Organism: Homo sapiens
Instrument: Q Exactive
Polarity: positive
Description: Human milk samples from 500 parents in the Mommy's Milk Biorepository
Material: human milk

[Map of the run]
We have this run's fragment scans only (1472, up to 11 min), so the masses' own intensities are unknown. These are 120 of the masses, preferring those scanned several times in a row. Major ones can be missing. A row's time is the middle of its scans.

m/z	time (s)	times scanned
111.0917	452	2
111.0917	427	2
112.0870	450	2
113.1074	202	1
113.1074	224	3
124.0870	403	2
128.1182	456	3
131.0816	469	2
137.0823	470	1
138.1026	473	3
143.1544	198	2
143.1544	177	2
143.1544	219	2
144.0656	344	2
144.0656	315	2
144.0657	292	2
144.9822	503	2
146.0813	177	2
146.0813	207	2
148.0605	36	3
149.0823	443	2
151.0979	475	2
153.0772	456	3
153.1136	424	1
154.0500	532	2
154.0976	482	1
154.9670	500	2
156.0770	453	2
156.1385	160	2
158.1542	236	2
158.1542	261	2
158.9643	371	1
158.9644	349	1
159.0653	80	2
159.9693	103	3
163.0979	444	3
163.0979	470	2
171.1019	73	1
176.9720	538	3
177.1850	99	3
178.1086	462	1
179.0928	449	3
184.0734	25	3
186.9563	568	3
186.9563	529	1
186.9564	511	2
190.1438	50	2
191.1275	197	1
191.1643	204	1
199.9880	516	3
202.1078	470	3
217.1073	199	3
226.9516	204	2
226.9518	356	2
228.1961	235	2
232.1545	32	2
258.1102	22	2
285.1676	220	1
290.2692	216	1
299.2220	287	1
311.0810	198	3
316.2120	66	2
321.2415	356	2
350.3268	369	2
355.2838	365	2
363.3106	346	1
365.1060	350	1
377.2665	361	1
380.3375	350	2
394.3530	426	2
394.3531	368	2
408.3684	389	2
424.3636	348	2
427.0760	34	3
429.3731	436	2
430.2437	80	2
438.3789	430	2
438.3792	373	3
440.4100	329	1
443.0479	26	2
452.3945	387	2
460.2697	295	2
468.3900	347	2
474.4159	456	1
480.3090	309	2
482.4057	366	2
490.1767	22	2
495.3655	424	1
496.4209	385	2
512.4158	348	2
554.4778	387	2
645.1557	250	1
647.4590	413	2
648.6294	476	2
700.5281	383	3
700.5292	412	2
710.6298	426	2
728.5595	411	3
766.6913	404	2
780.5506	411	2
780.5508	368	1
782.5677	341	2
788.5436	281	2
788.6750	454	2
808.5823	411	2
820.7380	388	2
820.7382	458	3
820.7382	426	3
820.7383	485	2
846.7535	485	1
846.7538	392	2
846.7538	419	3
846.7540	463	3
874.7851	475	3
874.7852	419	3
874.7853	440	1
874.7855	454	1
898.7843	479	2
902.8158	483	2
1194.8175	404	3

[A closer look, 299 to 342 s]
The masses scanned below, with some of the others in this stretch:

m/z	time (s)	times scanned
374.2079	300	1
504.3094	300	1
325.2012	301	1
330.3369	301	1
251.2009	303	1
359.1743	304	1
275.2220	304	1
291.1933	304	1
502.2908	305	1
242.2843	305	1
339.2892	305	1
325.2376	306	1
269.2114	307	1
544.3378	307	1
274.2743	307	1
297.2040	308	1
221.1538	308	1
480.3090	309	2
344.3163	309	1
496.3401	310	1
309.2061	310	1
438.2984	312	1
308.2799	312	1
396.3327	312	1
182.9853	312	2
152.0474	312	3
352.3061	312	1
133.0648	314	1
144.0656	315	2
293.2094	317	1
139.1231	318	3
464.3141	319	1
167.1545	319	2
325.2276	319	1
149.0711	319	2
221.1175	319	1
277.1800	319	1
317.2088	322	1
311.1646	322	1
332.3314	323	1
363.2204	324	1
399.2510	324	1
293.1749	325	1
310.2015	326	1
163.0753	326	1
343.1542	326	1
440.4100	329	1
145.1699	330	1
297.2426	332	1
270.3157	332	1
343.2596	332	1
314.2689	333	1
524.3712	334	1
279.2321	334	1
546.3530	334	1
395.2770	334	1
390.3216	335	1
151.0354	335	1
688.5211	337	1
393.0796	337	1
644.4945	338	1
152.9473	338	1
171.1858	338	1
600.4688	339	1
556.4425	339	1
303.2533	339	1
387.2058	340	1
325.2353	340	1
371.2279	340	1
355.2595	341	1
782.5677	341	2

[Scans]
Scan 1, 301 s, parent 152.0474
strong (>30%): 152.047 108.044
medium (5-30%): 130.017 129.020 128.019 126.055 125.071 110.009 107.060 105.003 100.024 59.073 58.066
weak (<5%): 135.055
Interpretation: By mass alone: 108.044 C6H6NO+. No formula scored well. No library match.

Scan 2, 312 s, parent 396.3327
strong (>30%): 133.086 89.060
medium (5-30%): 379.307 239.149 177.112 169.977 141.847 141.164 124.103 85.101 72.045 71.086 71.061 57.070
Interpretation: Neutral losses: NH3 to 379.307. [M+NH4]+ of C20H42O6; a weak lead is 2-[2-[2-[2-(2-decoxyethoxy)ethoxy]ethoxy]ethoxy]ethanol, CCCCCCCCCCOCCOCCOCCOCCOCCO or something close to it. Estimated probability 0.50. Class: Organooxygen compounds.

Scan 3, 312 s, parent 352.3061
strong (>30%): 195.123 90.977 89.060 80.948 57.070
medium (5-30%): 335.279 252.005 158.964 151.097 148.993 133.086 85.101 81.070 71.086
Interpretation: Neutral losses: NH3 to 335.279. [M+NH4]+ of C18H38O5; a weak lead is 2-[2-[2-(2-decoxyethoxy)ethoxy]ethoxy]ethanol, CCCCCCCCCCOCCOCCOCCOCCO or something close to it. Estimated probability 0.60.

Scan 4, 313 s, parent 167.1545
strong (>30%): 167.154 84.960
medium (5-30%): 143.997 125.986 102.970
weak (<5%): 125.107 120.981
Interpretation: Tentative composition C10H19N2+. The call may need more than this one scan. Much of the strong signal is not assigned to this ion.

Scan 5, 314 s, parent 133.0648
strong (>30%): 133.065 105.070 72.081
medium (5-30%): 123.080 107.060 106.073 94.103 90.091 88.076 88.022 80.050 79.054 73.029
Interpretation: Neutral losses: CO to 105.070. Ion formula C9H9O+; adduct and structure open.

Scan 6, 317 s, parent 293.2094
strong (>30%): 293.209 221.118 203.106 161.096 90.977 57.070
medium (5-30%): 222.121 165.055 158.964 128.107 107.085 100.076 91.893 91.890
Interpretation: Ion formula C16H30NaO3+; adduct and structure open. This ion alone may not settle the call. Much of the strong signal is not assigned to this ion.

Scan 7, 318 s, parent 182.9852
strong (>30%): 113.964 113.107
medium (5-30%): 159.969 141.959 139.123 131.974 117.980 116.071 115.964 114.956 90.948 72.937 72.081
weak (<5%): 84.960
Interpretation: Reads as inorganic or metal-containing ion. Estimated probability 0.80.

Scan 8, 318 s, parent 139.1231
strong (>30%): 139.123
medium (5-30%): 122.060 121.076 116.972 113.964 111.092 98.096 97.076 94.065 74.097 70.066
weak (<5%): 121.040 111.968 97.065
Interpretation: Neutral losses: C2H4 to 111.092, C3H6 to 97.076, C2H7N to 94.065. Tentative composition C8H15N2+. Estimated probability 0.88.

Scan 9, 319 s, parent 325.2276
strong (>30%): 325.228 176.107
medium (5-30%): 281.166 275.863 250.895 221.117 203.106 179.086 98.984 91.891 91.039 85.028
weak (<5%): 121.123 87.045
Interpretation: Tentative composition C21H29N2O+. Estimated probability 0.55.

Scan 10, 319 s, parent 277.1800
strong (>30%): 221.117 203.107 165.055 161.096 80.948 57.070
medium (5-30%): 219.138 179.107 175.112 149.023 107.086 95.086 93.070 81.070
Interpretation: Neutral losses: C4H8 to 221.117. Likely formula C17H24O3 ([M+H]+, ion C17H25O3+). Estimated probability 0.87.

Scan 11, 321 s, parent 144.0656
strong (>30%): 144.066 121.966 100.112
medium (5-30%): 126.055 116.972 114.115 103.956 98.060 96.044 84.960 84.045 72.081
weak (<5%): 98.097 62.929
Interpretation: Neutral losses: CH2O2 to 98.060. Ion formula C6H10NO3+; adduct and structure open. This ion alone may not settle the call. Much of the strong signal is not assigned to this ion.

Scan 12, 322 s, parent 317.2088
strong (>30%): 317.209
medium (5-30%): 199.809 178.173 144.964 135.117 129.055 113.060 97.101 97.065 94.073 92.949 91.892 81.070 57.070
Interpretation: Ion formula C18H30NaO3+; adduct and structure open. This ion alone may not settle the call. Estimated probability 0.98.

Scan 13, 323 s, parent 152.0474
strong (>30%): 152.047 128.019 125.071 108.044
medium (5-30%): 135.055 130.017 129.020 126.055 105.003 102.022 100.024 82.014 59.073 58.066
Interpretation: Ion formula C6H11KNO+; adduct and structure open. This ion alone may not settle the call.

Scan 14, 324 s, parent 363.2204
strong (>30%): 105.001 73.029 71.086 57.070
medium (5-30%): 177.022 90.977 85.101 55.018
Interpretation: Tentative composition C18H35O5S+. Estimated probability 0.80.
Possible structures for C18H34O5S [M+H]+ (probability):
- 0.17 CCCCCCCCCCCCOC(=O)CCS(=O)CCC(=O)O (in silico)
- 0.83 not listed

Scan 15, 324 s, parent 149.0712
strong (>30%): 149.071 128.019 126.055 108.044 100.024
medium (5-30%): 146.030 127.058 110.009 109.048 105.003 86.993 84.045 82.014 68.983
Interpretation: Tentative composition C8H9N2O+. Much of the strong signal is not assigned to this ion.

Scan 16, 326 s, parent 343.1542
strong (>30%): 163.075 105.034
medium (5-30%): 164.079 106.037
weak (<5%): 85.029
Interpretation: Tentatively Di(propylene glycol) dibenzoate, CC(COCC(C)OC(=O)c1ccccc1)OC(=O)c1ccccc1 (C20H22O5, [M+H]+). Estimated probability 0.60.
Possible structures for C20H22O5 [M+H]+ (probability):
- 0.60 Di(propylene glycol) dibenzoate, CC(COCC(C)OC(=O)c1ccccc1)OC(=O)c1ccccc1
- 0.11 2-(2-benzoyloxypropoxy)propyl benzoate, CC(COC(=O)c1ccccc1)OCC(C)OC(=O)c1ccccc1
- 0.10 3-(3-benzoyloxypropoxy)propyl benzoate, O=C(OCCCOCCCOC(=O)c1ccccc1)c1ccccc1
- 0.09 2-(1-benzoyloxypropan-2-yloxy)propyl benzoate, CC(COC(=O)c1ccccc1)OC(C)COC(=O)c1ccccc1
- 0.10 not listed

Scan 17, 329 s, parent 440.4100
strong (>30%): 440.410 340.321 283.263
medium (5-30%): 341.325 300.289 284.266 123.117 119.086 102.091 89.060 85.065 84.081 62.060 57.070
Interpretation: Likely formula C27H53NO3 ([M+H]+, ion C27H54NO3+). Estimated probability 0.86.

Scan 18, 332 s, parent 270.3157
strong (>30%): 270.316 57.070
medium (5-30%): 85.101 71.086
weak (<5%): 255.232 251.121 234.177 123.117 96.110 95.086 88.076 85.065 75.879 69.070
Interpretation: Ion formula C18H40N+; adduct and structure open. Estimated probability 1.00.

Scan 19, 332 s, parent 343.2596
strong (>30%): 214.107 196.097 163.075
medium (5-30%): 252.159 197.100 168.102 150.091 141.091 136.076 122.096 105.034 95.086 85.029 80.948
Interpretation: Likely formula C18H31NO4 ([M+NH4]+, ion C18H35N2O4+). Estimated probability 0.95.

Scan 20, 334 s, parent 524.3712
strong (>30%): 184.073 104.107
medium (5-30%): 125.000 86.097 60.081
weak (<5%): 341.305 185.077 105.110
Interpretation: Lipid: LPC 18:0 (C26H54NO7P, [M+H]+).

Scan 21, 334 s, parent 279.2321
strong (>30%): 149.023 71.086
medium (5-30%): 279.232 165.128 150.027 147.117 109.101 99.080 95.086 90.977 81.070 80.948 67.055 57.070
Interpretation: Ion formula C18H31O2+; adduct and structure open. Estimated probability 1.00. Class: Fatty Acyls. May be an in-source fragment.

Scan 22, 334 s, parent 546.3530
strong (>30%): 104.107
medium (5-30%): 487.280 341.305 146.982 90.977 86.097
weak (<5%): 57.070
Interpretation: Elutes with scan 20, and the two masses fit one molecule, C26H54NO7P, as [M+H]+ there and [M+Na]+ here. That would make the ion C26H54NNaO7P+.

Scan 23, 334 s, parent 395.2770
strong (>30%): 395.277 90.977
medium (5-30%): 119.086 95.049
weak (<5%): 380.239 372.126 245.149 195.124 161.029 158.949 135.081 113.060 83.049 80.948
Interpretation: Ion formula C21H40NaO5+; adduct and structure open. This ion alone may not settle the call.

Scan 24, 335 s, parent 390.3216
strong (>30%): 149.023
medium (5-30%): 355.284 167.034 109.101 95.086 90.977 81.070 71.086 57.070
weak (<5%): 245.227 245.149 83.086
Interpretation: Neutral losses: H2O + NH3 to 355.284. Likely formula C21H40O5 ([M+NH4]+, ion C21H44NO5+).

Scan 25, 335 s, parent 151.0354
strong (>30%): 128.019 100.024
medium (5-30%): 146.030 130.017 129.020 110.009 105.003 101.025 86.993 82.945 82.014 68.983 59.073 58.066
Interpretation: Likely magnesium adduct ion: MgC5H7N2O2+. A better scan would help confirm this. Estimated probability 0.77.

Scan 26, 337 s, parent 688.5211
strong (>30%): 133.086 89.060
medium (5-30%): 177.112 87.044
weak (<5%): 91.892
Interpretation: Likely formula C34H70O12 ([M+NH4]+, ion C34H74NO12+). Estimated probability 0.86. Class: Organooxygen compounds.
Possible structures for C34H70O12 [M+NH4]+ (probability):
- 0.36 CCCCCCCCCCCCOCCOCCOCCOCCOCCOCCOCCOCCOCCOCCOCCO
- 0.04 CCCCCCCCCCC(C)OCCOCCOCCOCCOCCOCCOCCOCCOCCOCCOCCO (in silico)
- 0.60 not listed

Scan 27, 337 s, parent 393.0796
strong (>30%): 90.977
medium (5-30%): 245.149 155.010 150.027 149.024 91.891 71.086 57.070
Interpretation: By mass alone: 71.086 C5H11+, 57.070 C4H9+. No formula scored well. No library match.

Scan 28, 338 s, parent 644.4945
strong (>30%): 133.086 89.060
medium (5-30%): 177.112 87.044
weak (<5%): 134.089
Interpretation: Likely formula C32H66O11 ([M+NH4]+, ion C32H70NO11+). Estimated probability 0.89.
Possible structures for C32H66O11 [M+NH4]+ (probability):
- 0.37 CCCCCCCCCCCCOCCOCCOCCOCCOCCOCCOCCOCCOCCOCCO
- 0.06 CC(C)CC(C)CC(CC(C)C)OCCOCCOCCOCCOCCOCCOCCOCCOCCOCCO
- 0.04 CCCCCCCCCCC(C)OCCOCCOCCOCCOCCOCCOCCOCCOCCOCCO (in silico)
- 0.53 not listed

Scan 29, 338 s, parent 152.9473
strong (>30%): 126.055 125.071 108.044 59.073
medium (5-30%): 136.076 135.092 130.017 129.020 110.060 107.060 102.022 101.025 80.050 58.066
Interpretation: No formula scored well. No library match.

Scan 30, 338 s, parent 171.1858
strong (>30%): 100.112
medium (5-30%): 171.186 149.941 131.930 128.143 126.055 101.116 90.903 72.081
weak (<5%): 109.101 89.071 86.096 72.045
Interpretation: Likely formula C10H22N2 ([M+H]+, ion C10H23N2+). Estimated probability 0.87.

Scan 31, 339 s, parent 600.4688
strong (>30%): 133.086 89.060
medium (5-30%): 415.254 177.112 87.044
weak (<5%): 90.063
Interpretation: [M+NH4]+ of C30H62O10; probably Polidocanol, CCCCCCCCCCCCOCCOCCOCCOCCOCCOCCOCCOCCOCCO or a near isomer. Estimated probability 0.85. Class: Organooxygen compounds.

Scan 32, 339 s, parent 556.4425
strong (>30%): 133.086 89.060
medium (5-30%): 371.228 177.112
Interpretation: [M+NH4]+ of C28H58O9; probably Octaethylene glycol monododecyl ether, CCCCCCCCCCCCOCCOCCOCCOCCOCCOCCOCCOCCO or a near isomer. Estimated probability 0.74.

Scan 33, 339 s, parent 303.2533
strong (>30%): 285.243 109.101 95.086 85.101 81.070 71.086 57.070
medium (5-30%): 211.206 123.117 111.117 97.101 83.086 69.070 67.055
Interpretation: [M+H]+ of MG 14:0, C17H34O4; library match, given at the level the spectrum supports.

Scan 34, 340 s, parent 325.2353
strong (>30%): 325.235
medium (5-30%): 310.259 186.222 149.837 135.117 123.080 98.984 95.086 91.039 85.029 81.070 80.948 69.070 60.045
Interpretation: Comes out with scan 33, and the two masses fit one molecule, C17H34O4, as [M+H]+ there and [M+Na]+ here. That would make the ion C17H34NaO4+.

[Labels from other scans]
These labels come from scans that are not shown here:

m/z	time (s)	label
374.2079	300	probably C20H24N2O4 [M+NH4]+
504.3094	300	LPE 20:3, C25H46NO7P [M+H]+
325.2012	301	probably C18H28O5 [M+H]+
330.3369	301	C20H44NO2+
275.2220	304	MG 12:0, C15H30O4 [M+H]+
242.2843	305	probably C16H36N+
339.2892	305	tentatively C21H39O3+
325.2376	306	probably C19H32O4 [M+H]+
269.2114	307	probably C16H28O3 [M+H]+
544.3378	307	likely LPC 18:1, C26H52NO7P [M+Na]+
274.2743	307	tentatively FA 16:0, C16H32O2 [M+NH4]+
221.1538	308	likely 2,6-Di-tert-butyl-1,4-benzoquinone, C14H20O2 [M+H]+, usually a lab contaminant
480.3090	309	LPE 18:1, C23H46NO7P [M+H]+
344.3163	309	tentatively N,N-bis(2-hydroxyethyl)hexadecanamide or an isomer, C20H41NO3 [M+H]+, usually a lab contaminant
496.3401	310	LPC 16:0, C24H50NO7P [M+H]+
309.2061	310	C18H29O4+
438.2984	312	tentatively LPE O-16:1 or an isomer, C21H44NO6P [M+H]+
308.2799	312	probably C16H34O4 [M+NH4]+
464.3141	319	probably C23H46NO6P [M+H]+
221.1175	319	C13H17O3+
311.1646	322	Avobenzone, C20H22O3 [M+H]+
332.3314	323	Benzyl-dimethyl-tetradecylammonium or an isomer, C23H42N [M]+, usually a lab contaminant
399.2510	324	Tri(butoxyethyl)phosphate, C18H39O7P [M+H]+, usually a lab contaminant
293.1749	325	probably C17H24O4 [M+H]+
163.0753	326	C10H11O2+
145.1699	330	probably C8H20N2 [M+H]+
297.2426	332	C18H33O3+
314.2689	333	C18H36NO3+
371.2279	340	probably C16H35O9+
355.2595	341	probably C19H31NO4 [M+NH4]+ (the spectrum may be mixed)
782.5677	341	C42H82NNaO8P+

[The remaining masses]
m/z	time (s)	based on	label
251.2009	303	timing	probably [M+H-H2O]+ of the molecule that gives 269.2114 (C16H28O3)
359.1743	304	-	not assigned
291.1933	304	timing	probably [M+Na]+ of the molecule that gives 269.2114 (C16H28O3)
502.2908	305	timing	probably [M+Na]+ of the molecule that gives 480.3090 (LPE 18:1)
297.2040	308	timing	probably [M+Na]+ of the molecule that gives 275.2220 (MG 12:0)
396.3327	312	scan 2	tentatively 2-[2-[2-[2-(2-decoxyethoxy)ethoxy]ethoxy]ethoxy]ethanol or an isomer, C20H42O6 [M+NH4]+, usually a lab contaminant
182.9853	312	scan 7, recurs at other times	probably an inorganic or metal-containing ion (perhaps background, or a peak's tail)
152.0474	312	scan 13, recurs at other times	probably C6H11KNO+ (perhaps background, or a peak's tail)
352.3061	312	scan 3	tentatively 2-[2-[2-(2-decoxyethoxy)ethoxy]ethoxy]ethanol or an isomer, C18H38O5 [M+NH4]+, usually a lab contaminant
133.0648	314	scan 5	probably C9H9O+
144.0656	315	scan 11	probably C6H10NO3+ (the spectrum may be mixed)
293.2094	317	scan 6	probably C16H30NaO3+ (the spectrum may be mixed)
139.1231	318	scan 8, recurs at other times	tentatively C8H15N2+ (perhaps background, or a peak's tail)
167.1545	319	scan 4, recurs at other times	tentatively C10H19N2+ (the spectrum may be mixed) (perhaps background, or a peak's tail)
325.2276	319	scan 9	tentatively C21H29N2O+
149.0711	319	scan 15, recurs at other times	tentatively C8H9N2O+ (the spectrum may be mixed) (perhaps background, or a peak's tail)
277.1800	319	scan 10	probably C17H24O3 [M+H]+
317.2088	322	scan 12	probably C18H30NaO3+
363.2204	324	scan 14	tentatively C18H35O5S+
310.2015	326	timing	probably [M+NH4]+ of the molecule that gives 293.1749 (C17H24O4)
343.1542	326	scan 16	tentatively Di(propylene glycol) dibenzoate, C20H22O5 [M+H]+, usually a lab contaminant
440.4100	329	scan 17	probably C27H53NO3 [M+H]+
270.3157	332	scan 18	C18H40N+
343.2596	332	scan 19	probably C18H31NO4 [M+NH4]+
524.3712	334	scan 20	LPC 18:0, C26H54NO7P [M+H]+
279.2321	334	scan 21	C18H31O2+
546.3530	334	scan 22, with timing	probably [M+Na]+ of the molecule that gives 524.3712 (LPC 18:0)
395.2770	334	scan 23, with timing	probably [M+Na]+ of the molecule that gives 390.3216 (C21H40O5)
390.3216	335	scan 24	probably C21H40O5 [M+NH4]+
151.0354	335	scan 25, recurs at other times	probably a magnesium adduct ion (perhaps background, or a peak's tail)
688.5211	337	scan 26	probably C34H70O12 [M+NH4]+, in a PEG-type series, so probably a contaminant
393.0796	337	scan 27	not assigned
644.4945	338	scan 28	probably C32H66O11 [M+NH4]+, in a PEG-type series, so probably a contaminant
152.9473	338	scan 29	not assigned
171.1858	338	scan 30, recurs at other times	probably C10H22N2 [M+H]+ (perhaps background, or a peak's tail)
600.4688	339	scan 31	likely Polidocanol or an isomer, C30H62O10 [M+NH4]+, usually a lab contaminant
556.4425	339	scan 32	likely Octaethylene glycol monododecyl ether or an isomer, C28H58O9 [M+NH4]+, usually a lab contaminant
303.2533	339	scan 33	putatively MG 14:0, C17H34O4 [M+H]+
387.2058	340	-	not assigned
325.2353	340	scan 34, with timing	probably [M+Na]+ of the molecule that gives 303.2533 (putatively MG 14:0)

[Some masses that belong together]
- At 304 s, 2 masses probably come from one molecule, MG 12:0 (C15H30O4): 275.2220 [M+H]+ and 297.2040 [M+Na]+.
- At 307 s, 3 masses probably come from one molecule, C16H28O3: 269.2114 [M+H]+, 291.1933 [M+Na]+ and 251.2009 [M+H-H2O]+.
- At 309 s, 2 masses probably come from one molecule, LPE 18:1 (C23H46NO7P): 480.3090 [M+H]+ and 502.2908 [M+Na]+.
- At 325 s, 2 masses probably come from one molecule, C17H24O4: 293.1749 [M+H]+ and 310.2015 [M+NH4]+.
- At 334 s, 2 masses probably come from one molecule, LPC 18:0 (C26H54NO7P): 524.3712 [M+H]+ and 546.3530 [M+Na]+.
- At 335 s, 2 masses probably come from one molecule, C21H40O5: 390.3216 [M+NH4]+ and 395.2770 [M+Na]+.
- At 339 s, 2 masses probably come from one molecule, putatively MG 14:0 (C17H34O4): 303.2533 [M+H]+ and 325.2353 [M+Na]+.